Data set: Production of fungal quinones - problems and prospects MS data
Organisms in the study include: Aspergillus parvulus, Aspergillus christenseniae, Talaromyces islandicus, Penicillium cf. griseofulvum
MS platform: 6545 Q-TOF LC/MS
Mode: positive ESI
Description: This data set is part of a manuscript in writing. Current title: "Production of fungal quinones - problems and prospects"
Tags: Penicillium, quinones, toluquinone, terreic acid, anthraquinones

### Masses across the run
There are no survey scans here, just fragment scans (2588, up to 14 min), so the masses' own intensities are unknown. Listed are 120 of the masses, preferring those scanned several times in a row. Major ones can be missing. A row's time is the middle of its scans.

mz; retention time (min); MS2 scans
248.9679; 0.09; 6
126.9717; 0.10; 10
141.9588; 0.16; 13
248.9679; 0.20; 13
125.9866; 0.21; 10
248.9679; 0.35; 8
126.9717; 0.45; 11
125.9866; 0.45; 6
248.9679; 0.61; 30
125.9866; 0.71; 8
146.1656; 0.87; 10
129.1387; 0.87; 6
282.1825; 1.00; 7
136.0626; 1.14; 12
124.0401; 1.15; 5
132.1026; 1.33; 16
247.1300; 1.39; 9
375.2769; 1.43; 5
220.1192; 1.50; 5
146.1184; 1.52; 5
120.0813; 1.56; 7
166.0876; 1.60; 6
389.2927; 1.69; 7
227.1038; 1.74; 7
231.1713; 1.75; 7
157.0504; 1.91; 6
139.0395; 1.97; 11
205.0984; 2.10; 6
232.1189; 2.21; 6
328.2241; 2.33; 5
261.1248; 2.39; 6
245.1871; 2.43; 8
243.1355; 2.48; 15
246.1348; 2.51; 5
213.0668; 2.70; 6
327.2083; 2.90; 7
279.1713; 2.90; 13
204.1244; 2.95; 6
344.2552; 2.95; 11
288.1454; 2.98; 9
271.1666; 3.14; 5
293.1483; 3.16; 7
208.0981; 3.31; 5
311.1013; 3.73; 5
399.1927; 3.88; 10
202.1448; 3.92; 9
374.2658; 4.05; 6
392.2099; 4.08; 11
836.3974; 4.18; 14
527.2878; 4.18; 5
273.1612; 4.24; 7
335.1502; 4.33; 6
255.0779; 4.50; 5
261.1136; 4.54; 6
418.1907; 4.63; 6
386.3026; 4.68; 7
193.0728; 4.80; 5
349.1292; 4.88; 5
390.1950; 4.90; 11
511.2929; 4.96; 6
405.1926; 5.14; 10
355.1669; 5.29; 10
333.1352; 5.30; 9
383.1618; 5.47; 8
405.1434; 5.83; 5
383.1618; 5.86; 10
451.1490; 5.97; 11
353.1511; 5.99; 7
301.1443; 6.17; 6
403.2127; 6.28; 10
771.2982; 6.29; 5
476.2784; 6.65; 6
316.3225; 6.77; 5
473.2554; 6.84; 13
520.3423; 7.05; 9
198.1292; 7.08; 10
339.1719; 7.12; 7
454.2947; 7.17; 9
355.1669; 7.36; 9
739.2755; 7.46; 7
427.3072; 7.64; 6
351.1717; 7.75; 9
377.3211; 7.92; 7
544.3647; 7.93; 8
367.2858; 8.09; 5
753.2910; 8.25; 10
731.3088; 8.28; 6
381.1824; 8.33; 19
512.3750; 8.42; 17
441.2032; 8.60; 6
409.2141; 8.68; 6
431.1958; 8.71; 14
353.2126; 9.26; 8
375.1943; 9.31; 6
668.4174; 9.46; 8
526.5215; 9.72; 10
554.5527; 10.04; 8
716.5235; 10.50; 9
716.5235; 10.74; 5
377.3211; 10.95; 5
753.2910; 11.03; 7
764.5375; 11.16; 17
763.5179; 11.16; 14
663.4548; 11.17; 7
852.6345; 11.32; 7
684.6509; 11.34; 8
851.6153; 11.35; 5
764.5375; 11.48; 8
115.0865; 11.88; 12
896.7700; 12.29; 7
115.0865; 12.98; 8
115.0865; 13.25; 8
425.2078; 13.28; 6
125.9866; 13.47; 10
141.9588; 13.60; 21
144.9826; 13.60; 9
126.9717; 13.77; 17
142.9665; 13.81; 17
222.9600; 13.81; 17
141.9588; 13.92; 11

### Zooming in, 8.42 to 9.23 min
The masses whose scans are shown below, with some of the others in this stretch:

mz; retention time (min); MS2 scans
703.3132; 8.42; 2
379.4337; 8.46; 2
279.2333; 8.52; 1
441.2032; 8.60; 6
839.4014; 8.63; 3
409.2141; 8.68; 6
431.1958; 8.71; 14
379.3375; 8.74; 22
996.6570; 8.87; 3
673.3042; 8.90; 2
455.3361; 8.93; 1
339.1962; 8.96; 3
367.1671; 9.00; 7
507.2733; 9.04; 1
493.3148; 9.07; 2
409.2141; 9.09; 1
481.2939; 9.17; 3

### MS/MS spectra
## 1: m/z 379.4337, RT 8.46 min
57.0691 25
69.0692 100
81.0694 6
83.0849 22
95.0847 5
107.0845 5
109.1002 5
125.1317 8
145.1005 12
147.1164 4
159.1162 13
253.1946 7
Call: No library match. Candidate ion formulas, none certain: C27H55+, score 0.47. Small ions: 159.1162 C12H15+, 145.1005 C11H13+, 125.1317 C9H17+, 107.0845 C8H11+, 95.0847 C7H11+, 83.0849 C6H11+, 81.0694 C6H9+, 69.0692 C5H9+, 57.0691 C4H9+.

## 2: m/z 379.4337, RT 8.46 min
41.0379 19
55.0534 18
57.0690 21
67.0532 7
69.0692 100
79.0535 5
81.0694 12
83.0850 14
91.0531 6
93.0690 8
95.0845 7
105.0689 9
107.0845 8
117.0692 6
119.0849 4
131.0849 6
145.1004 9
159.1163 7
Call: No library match. Candidate ion formulas, none certain: C27H55+, score 0.51. The first would be C27H54 as [M+H]+. Assuming C27H55+: fragments: 83.0850 C6H11+, 69.0692 C5H9+, 57.0690 C4H9+, 55.0534 C4H7+, 41.0379 C3H5+.

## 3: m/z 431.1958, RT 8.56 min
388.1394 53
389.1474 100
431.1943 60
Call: Likely formula C24H28N2O4 ([M+Na]+, ion C24H28N2NaO4+). This ion alone may not settle the call.
Peak formulas, by exact mass: m/z 388.1394 C21H21N2NaO4+•; m/z 389.1474 C21H22N2NaO4+ (C3H6 lost); m/z 431.1943 precursor

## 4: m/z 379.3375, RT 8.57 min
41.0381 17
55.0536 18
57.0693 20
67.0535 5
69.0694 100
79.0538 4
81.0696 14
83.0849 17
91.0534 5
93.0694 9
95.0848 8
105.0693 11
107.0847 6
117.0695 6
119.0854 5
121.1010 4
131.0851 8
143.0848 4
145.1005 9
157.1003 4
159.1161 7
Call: The ion is C28H43+. Likely class: Steroids and steroid derivatives. This scan alone may not settle the call.
Ranked candidates: Ergosterol, CC(C)C(C)C=CC(C)C1CCC2C3=CC=C4CC(O)CCC4(C)C3CCC21C as [M+H-H2O]+ 23%; CC(C)C(C)C=CC(C)C1CCC2C3C(O)C=C4CC(O)CCC4(C)C3CCC12C as [M+H-2H2O]+ 7%; CC1=C(C=CC2=CCCC3(C)C2CCC3C(C)C=CC(C)C(C)C)CC(O)CC1 as [M+H-H2O]+ 4%; ergosta-7,22-diene-3beta,6beta-diol, CC(C)C(C)C=CC(C)C1CCC2C3=CC(O)C4CC(O)CCC4(C)C3CCC21C as [M+H-2H2O]+ 3%; something else 63%
Peak formulas, by exact mass: m/z 41.0381 C3H5+; m/z 55.0536 C4H7+; m/z 57.0693 C4H9+; m/z 67.0535 C5H7+; m/z 69.0694 C5H9+; m/z 79.0538 C6H7+; m/z 81.0696 C6H9+; m/z 83.0849 C6H11+; m/z 91.0534 C7H7+; m/z 93.0694 C7H9+; m/z 95.0848 C7H11+; m/z 105.0693 C8H9+; m/z 107.0847 C8H11+; m/z 117.0695 C9H9+; m/z 119.0854 C9H11+; m/z 121.1010 C9H13+; m/z 131.0851 C10H11+; m/z 143.0848 C11H11+; m/z 145.1005 C11H13+; m/z 157.1003 C12H13+; m/z 159.1161 C12H15+

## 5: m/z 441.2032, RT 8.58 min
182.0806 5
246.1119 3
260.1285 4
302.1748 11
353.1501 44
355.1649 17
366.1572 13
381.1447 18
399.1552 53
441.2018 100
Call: Tentative composition C24H29N2O6+.
Peak formulas, by exact mass: m/z 182.0806 C9H12NO3+; m/z 246.1119 C14H16NO3+ (C10H13NO3 lost); m/z 260.1285 C15H18NO3+ (C9H11NO3 lost); m/z 302.1748 C18H24NO3+ (C6H5NO3 lost); m/z 353.1501 C20H21N2O4+ (C4H8O2 lost); m/z 355.1649 C20H23N2O4+ (C4H6O2 lost); m/z 366.1572 C21H22N2O4+•; m/z 381.1447 C21H21N2O5+ (C3H8O lost); m/z 399.1552 C21H23N2O6+ (C3H6 lost); m/z 441.2018 precursor

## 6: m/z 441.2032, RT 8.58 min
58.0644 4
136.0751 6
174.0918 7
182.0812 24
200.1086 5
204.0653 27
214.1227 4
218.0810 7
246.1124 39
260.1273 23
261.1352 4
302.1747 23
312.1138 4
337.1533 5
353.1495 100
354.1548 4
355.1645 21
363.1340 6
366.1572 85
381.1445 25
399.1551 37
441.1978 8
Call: Tentative composition C24H29N2O6+.
Peak formulas, by exact mass: m/z 58.0644 C3H8N+; m/z 136.0751 C8H10NO+; m/z 174.0918 C11H12NO+; m/z 182.0812 C9H12NO3+; m/z 204.0653 C11H10NO3+; m/z 214.1227 C14H16NO+; m/z 218.0810 C12H12NO3+; m/z 246.1124 C14H16NO3+ (C10H13NO3 lost); m/z 260.1273 C15H18NO3+ (C9H11NO3 lost); m/z 302.1747 C18H24NO3+ (C6H5NO3 lost); m/z 337.1533 C20H21N2O3+ (C4H8O3 lost); m/z 353.1495 C20H21N2O4+ (C4H8O2 lost); m/z 355.1645 C20H23N2O4+ (C4H6O2 lost); m/z 363.1340 C21H19N2O4+; m/z 366.1572 C21H22N2O4+•; m/z 381.1445 C21H21N2O5+ (C3H8O lost); m/z 399.1551 C21H23N2O6+ (C3H6 lost); m/z 441.1978 precursor

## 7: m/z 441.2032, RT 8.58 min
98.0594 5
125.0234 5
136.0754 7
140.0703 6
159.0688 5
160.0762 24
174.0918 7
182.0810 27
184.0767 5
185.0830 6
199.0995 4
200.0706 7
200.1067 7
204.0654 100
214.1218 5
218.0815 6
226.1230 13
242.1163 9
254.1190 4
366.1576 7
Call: Likely formula C24H28N2O6 ([M+H]+, ion C24H29N2O6+).
Peak formulas, by exact mass: m/z 98.0594 C5H8NO+; m/z 125.0234 C6H5O3+; m/z 136.0754 C8H10NO+; m/z 140.0703 C7H10NO2+; m/z 160.0762 C10H10NO+; m/z 174.0918 C11H12NO+; m/z 182.0810 C9H12NO3+; m/z 200.0706 C12H10NO2+; m/z 200.1067 C13H14NO+; m/z 204.0654 C11H10NO3+; m/z 214.1218 C14H16NO+; m/z 218.0815 C12H12NO3+; m/z 226.1230 C15H16NO+; m/z 242.1163 C15H16NO2+ (C9H13NO4 lost)

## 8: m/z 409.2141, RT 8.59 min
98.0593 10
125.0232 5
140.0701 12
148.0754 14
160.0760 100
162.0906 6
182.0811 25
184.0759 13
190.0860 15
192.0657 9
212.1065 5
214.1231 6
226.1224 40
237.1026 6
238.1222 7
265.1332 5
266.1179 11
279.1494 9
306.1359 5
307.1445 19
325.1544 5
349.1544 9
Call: Elutes with scan 3, and together they fit one molecule, C24H28N2O4, as [M+Na]+ there and [M+H]+ here. So this ion is probably C24H29N2O4+.
Peak formulas, by exact mass: m/z 98.0593 C5H8NO+; m/z 125.0232 C6H5O3+; m/z 140.0701 C7H10NO2+; m/z 148.0754 C9H10NO+; m/z 160.0760 C10H10NO+; m/z 162.0906 C10H12NO+; m/z 182.0811 C9H12NO3+; m/z 184.0759 C12H10NO+; m/z 190.0860 C11H12NO2+; m/z 192.0657 C10H10NO3+; m/z 212.1065 C14H14NO+ (C10H15NO3 lost); m/z 214.1231 C14H16NO+ (C10H13NO3 lost); m/z 226.1224 C15H16NO+ (C9H13NO3 lost); m/z 237.1026 C15H13N2O+ (C9H16O3 lost); m/z 238.1222 C16H16NO+ (C8H13NO3 lost); m/z 265.1332 C17H17N2O+ (C7H12O3 lost); m/z 266.1179 C17H16NO2+ (C7H13NO2 lost); m/z 279.1494 C18H19N2O+ (C6H10O3 lost); m/z 307.1445 C19H19N2O2+ (C5H10O2 lost); m/z 325.1544 C19H21N2O3+ (C5H8O lost); m/z 349.1544 C21H21N2O3+ (C3H8O lost)

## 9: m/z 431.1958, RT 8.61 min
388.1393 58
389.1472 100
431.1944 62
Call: Likely formula C24H28N2O4 ([M+Na]+, ion C24H28N2NaO4+). This ion alone may not settle the call.
Peak formulas, by exact mass: m/z 388.1393 C21H21N2NaO4+•; m/z 389.1472 C21H22N2NaO4+ (C3H6 lost); m/z 431.1944 precursor

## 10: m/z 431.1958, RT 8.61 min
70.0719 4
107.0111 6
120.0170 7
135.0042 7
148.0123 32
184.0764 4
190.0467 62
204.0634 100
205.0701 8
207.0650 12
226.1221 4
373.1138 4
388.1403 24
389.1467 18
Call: Likely formula C24H28N2O4 ([M+Na]+, ion C24H28N2NaO4+). This ion alone may not settle the call.
Peak formulas, by exact mass: m/z 135.0042 C5H4NaO3+; m/z 148.0123 C6H5NaO3+•; m/z 190.0467 C8H9NNaO3+; m/z 204.0634 C9H11NNaO3+; m/z 207.0650 C11H11O4+; m/z 226.1221 C15H16NO+; m/z 373.1138 C20H18N2NaO4+ (C4H10 lost); m/z 388.1403 C21H21N2NaO4+•; m/z 389.1467 C21H22N2NaO4+ (C3H6 lost)

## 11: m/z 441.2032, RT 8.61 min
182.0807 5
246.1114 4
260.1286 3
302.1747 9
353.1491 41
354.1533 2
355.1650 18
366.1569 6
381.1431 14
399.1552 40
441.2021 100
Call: Tentative composition C24H29N2O6+.
Peak formulas, by exact mass: m/z 182.0807 C9H12NO3+; m/z 246.1114 C14H16NO3+ (C10H13NO3 lost); m/z 260.1286 C15H18NO3+ (C9H11NO3 lost); m/z 302.1747 C18H24NO3+ (C6H5NO3 lost); m/z 353.1491 C20H21N2O4+ (C4H8O2 lost); m/z 355.1650 C20H23N2O4+ (C4H6O2 lost); m/z 366.1569 C21H22N2O4+•; m/z 381.1431 C21H21N2O5+ (C3H8O lost); m/z 399.1552 C21H23N2O6+ (C3H6 lost); m/z 441.2021 precursor

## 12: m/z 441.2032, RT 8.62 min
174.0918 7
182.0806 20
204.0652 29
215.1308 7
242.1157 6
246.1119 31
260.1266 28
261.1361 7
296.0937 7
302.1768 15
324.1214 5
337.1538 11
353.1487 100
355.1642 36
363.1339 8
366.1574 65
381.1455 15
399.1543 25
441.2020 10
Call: Likely formula C24H28N2O6 ([M+H]+, ion C24H29N2O6+).
Peak formulas, by exact mass: m/z 174.0918 C11H12NO+; m/z 182.0806 C9H12NO3+; m/z 204.0652 C11H10NO3+; m/z 242.1157 C15H16NO2+ (C9H13NO4 lost); m/z 246.1119 C14H16NO3+ (C10H13NO3 lost); m/z 260.1266 C15H18NO3+ (C9H11NO3 lost); m/z 302.1768 C21H22N2+•; m/z 324.1214 C19H18NO4+ (C5H11NO2 lost); m/z 337.1538 C20H21N2O3+ (C4H8O3 lost); m/z 353.1487 C20H21N2O4+ (C4H8O2 lost); m/z 355.1642 C20H23N2O4+ (C4H6O2 lost); m/z 363.1339 C21H19N2O4+; m/z 366.1574 C21H22N2O4+•; m/z 381.1455 C21H21N2O5+ (C3H8O lost); m/z 399.1543 C21H23N2O6+ (C3H6 lost); m/z 441.2020 precursor

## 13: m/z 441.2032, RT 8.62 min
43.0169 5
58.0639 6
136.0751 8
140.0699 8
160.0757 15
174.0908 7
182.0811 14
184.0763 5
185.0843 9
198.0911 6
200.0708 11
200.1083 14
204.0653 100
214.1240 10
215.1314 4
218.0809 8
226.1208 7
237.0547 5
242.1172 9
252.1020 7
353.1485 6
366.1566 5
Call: Likely formula C24H28N2O6 ([M+H]+, ion C24H29N2O6+).
Peak formulas, by exact mass: m/z 43.0169 C2H3O+; m/z 136.0751 C8H10NO+; m/z 140.0699 C7H10NO2+; m/z 160.0757 C10H10NO+; m/z 174.0908 C11H12NO+; m/z 182.0811 C9H12NO3+; m/z 198.0911 C13H12NO+; m/z 200.0708 C12H10NO2+; m/z 204.0653 C11H10NO3+; m/z 218.0809 C12H12NO3+; m/z 226.1208 C15H16NO+; m/z 237.0547 C15H9O3+; m/z 242.1172 C15H16NO2+ (C9H13NO4 lost); m/z 252.1020 C16H14NO2+ (C8H15NO4 lost); m/z 353.1485 C20H21N2O4+ (C4H8O2 lost)

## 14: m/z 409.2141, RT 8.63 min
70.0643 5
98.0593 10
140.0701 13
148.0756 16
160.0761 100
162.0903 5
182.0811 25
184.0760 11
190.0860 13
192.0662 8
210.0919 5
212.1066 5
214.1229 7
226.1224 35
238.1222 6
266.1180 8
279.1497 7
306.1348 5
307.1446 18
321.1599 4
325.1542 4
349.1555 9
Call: Comes out with scan 3, and the two masses fit one molecule, C24H28N2O4, as [M+Na]+ there and [M+H]+ here. So this ion is probably C24H29N2O4+.
Peak formulas, by exact mass: m/z 70.0643 C4H8N+; m/z 98.0593 C5H8NO+; m/z 140.0701 C7H10NO2+; m/z 148.0756 C9H10NO+; m/z 160.0761 C10H10NO+; m/z 162.0903 C10H12NO+; m/z 182.0811 C9H12NO3+; m/z 184.0760 C12H10NO+; m/z 190.0860 C11H12NO2+; m/z 210.0919 C14H12NO+ (C10H17NO3 lost); m/z 212.1066 C14H14NO+ (C10H15NO3 lost); m/z 214.1229 C14H16NO+ (C10H13NO3 lost); m/z 226.1224 C15H16NO+ (C9H13NO3 lost); m/z 238.1222 C16H16NO+ (C8H13NO3 lost); m/z 266.1180 C17H16NO2+ (C7H13NO2 lost); m/z 279.1497 C18H19N2O+ (C6H10O3 lost); m/z 307.1446 C19H19N2O2+ (C5H10O2 lost); m/z 321.1599 C20H21N2O2+ (C4H8O2 lost); m/z 325.1542 C19H21N2O3+ (C5H8O lost); m/z 349.1555 C21H21N2O3+ (C3H8O lost)

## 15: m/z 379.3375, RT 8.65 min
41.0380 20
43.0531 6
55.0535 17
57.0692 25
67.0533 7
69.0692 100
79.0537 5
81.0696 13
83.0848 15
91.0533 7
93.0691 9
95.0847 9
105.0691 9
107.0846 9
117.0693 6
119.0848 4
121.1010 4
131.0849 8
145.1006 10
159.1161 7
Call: The ion is C28H43+. Likely class: Steroids and steroid derivatives. This scan alone may not settle the call.
Ranked candidates: Ergosterol, CC(C)C(C)C=CC(C)C1CCC2C3=CC=C4CC(O)CCC4(C)C3CCC21C as [M+H-H2O]+ 23%; CC(C)C(C)C=CC(C)C1CCC2C3C(O)C=C4CC(O)CCC4(C)C3CCC12C as [M+H-2H2O]+ 7%; CC1=C(C=CC2=CCCC3(C)C2CCC3C(C)C=CC(C)C(C)C)CC(O)CC1 as [M+H-H2O]+ 4%; ergosta-7,22-diene-3beta,6beta-diol, CC(C)C(C)C=CC(C)C1CCC2C3=CC(O)C4CC(O)CCC4(C)C3CCC21C as [M+H-2H2O]+ 3%; something else 63%
Peak formulas, by exact mass: m/z 41.0380 C3H5+; m/z 43.0531 C3H7+; m/z 55.0535 C4H7+; m/z 57.0692 C4H9+; m/z 67.0533 C5H7+; m/z 69.0692 C5H9+; m/z 79.0537 C6H7+; m/z 81.0696 C6H9+; m/z 83.0848 C6H11+; m/z 91.0533 C7H7+; m/z 93.0691 C7H9+; m/z 95.0847 C7H11+; m/z 105.0691 C8H9+; m/z 107.0846 C8H11+; m/z 117.0693 C9H9+; m/z 119.0848 C9H11+; m/z 121.1010 C9H13+; m/z 131.0849 C10H11+; m/z 145.1006 C11H13+; m/z 159.1161 C12H15+

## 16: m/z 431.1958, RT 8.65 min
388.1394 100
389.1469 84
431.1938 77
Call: Likely formula C24H28N2O4 ([M+Na]+, ion C24H28N2NaO4+). This ion alone may not settle the call.
Peak formulas, by exact mass: m/z 388.1394 C21H21N2NaO4+•; m/z 389.1469 C21H22N2NaO4+ (C3H6 lost); m/z 431.1938 precursor

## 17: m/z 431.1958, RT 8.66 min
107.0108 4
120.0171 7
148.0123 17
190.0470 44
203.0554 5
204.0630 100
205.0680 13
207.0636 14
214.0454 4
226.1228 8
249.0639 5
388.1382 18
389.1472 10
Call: Likely formula C24H28N2O4 ([M+Na]+, ion C24H28N2NaO4+). This ion alone may not settle the call.
Peak formulas, by exact mass: m/z 107.0108 C4H4NaO2+; m/z 148.0123 C6H5NaO3+•; m/z 190.0470 C8H9NNaO3+; m/z 204.0630 C9H11NNaO3+; m/z 207.0636 C11H11O4+; m/z 226.1228 C15H16NO+; m/z 388.1382 C21H21N2NaO4+•; m/z 389.1472 C21H22N2NaO4+ (C3H6 lost)

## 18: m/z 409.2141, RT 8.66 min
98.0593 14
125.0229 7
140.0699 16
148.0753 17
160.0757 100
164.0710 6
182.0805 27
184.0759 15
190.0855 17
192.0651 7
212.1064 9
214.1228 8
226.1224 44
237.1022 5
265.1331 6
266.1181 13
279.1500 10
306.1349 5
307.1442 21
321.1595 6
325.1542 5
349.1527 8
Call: Elutes with scan 3, and the two masses fit one molecule, C24H28N2O4, as [M+Na]+ there and [M+H]+ here. So this ion is probably C24H29N2O4+.
Peak formulas, by exact mass: m/z 98.0593 C5H8NO+; m/z 125.0229 C6H5O3+; m/z 140.0699 C7H10NO2+; m/z 148.0753 C9H10NO+; m/z 160.0757 C10H10NO+; m/z 164.0710 C9H10NO2+; m/z 182.0805 C9H12NO3+; m/z 184.0759 C12H10NO+; m/z 190.0855 C11H12NO2+; m/z 192.0651 C10H10NO3+; m/z 212.1064 C14H14NO+ (C10H15NO3 lost); m/z 214.1228 C14H16NO+ (C10H13NO3 lost); m/z 226.1224 C15H16NO+ (C9H13NO3 lost); m/z 237.1022 C15H13N2O+ (C9H16O3 lost); m/z 265.1331 C17H17N2O+ (C7H12O3 lost); m/z 266.1181 C17H16NO2+ (C7H13NO2 lost); m/z 279.1500 C18H19N2O+ (C6H10O3 lost); m/z 307.1442 C19H19N2O2+ (C5H10O2 lost); m/z 321.1595 C20H21N2O2+ (C4H8O2 lost); m/z 325.1542 C19H21N2O3+ (C5H8O lost); m/z 349.1527 C21H21N2O3+ (C3H8O lost)

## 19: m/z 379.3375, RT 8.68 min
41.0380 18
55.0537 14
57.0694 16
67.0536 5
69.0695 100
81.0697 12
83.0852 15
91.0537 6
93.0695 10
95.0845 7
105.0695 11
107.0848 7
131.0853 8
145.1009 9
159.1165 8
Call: The ion is C28H43+. Likely class: Steroids and steroid derivatives. This scan alone may not settle the call.
Ranked candidates: Ergosterol, CC(C)C(C)C=CC(C)C1CCC2C3=CC=C4CC(O)CCC4(C)C3CCC21C as [M+H-H2O]+ 23%; CC(C)C(C)C=CC(C)C1CCC2C3C(O)C=C4CC(O)CCC4(C)C3CCC12C as [M+H-2H2O]+ 7%; CC1=C(C=CC2=CCCC3(C)C2CCC3C(C)C=CC(C)C(C)C)CC(O)CC1 as [M+H-H2O]+ 4%; ergosta-7,22-diene-3beta,6beta-diol, CC(C)C(C)C=CC(C)C1CCC2C3=CC(O)C4CC(O)CCC4(C)C3CCC21C as [M+H-2H2O]+ 3%; something else 63%
Peak formulas, by exact mass: m/z 41.0380 C3H5+; m/z 55.0537 C4H7+; m/z 57.0694 C4H9+; m/z 67.0536 C5H7+; m/z 69.0695 C5H9+; m/z 81.0697 C6H9+; m/z 83.0852 C6H11+; m/z 91.0537 C7H7+; m/z 93.0695 C7H9+; m/z 95.0845 C7H11+; m/z 105.0695 C8H9+; m/z 107.0848 C8H11+; m/z 131.0853 C10H11+; m/z 145.1009 C11H13+; m/z 159.1165 C12H15+

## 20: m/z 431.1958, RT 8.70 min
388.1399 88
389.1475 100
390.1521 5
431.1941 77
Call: Likely formula C24H28N2O4 ([M+Na]+, ion C24H28N2NaO4+). This ion alone may not settle the call.
Peak formulas, by exact mass: m/z 388.1399 C21H21N2NaO4+•; m/z 389.1475 C21H22N2NaO4+ (C3H6 lost); m/z 431.1941 precursor

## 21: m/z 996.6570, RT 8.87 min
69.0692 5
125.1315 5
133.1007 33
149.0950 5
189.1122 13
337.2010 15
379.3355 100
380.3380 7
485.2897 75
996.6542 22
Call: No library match. No confident formula. Small ions: 133.1007 C10H13+, 69.0692 C5H9+.

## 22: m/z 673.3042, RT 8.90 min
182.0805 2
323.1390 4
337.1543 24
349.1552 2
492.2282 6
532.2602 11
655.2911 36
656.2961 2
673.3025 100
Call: Possibly a dimer of the ion at 337.1543. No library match. Candidate ion formulas, none certain: C27H49N2O17+, score 0.27. Precursor loses H2O to 655.2911.

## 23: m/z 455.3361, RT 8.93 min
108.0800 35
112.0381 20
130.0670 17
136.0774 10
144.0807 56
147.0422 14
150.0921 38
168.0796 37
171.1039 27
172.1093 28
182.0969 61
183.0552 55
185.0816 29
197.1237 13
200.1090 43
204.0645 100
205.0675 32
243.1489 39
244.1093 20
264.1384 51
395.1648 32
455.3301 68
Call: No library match. No confident formula. Small ions: 144.0807 C10H10N+, 112.0381 C5H6NO2+, 108.0800 C7H10N+.

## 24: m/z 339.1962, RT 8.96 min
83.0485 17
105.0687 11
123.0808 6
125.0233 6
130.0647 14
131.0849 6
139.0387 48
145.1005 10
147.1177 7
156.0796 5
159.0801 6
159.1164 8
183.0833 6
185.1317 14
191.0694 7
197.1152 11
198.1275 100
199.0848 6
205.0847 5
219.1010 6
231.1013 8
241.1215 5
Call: The ion is C22H27O3+. This scan alone may not settle the call. Some main peaks are unassigned, so the spectrum may be mixed.

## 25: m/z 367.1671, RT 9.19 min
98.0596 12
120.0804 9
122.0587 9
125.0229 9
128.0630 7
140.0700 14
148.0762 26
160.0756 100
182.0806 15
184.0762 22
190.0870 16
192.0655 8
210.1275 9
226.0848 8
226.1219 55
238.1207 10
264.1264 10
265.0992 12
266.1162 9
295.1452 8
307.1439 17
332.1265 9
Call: Likely formula C21H22N2O4 ([M+H]+, ion C21H23N2O4+).
Ranked candidates for C21H22N2O4 [M+H]+: Speradine a, CC(=O)C1=C(O)C2C3C4C(=O)N(C)c5cccc(c54)CC3C(C)(C)N2C1=O 42%; something else 58%
Peak formulas, by exact mass: m/z 98.0596 C5H8NO+; m/z 120.0804 C8H10N+; m/z 125.0229 C6H5O3+; m/z 140.0700 C7H10NO2+; m/z 148.0762 C9H10NO+; m/z 160.0756 C10H10NO+; m/z 182.0806 C9H12NO3+ (C12H11NO lost); m/z 184.0762 C12H10NO+ (C9H13NO3 lost); m/z 192.0655 C10H10NO3+ (C11H13NO lost); m/z 210.1275 C15H16N+ (C6H7NO4 lost); m/z 226.0848 C14H12NO2+ (C7H11NO2 lost); m/z 226.1219 C15H16NO+ (C6H7NO3 lost); m/z 238.1207 C16H16NO+ (C5H7NO3 lost); m/z 264.1264 C17H16N2O+•; m/z 266.1162 C17H16NO2+ (C4H7NO2 lost); m/z 307.1439 C19H19N2O2+ (C2H4O2 lost); m/z 332.1265 C21H18NO3+ (H2O + NH3 lost)

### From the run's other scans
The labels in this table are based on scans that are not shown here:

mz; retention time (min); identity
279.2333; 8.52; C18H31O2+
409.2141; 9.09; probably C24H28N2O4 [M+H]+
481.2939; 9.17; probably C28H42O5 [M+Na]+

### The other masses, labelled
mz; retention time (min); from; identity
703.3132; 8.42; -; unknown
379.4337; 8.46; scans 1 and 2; unknown
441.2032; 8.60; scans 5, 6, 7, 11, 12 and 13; probably C24H28N2O6 [M+H]+
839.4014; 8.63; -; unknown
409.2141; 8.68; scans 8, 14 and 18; probably C24H28N2O4 [M+H]+
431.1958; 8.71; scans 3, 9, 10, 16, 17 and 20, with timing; probably [M+Na]+ of the molecule that gives 409.2141 (C24H28N2O4)
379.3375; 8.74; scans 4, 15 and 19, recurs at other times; probably C28H43+ (perhaps background, or a peak's tail)
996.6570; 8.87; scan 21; unknown
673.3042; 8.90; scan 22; unknown
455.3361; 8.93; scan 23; unknown
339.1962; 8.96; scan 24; probably C22H27O3+ (the spectrum may be mixed)
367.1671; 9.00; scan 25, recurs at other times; probably C21H22N2O4 [M+H]+ (perhaps background, or a peak's tail)
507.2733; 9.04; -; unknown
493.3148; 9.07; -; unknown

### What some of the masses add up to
- At 8.68 min, 2 masses probably come from one molecule, C24H28N2O4: 409.2141 [M+H]+ and 431.1958 [M+Na]+.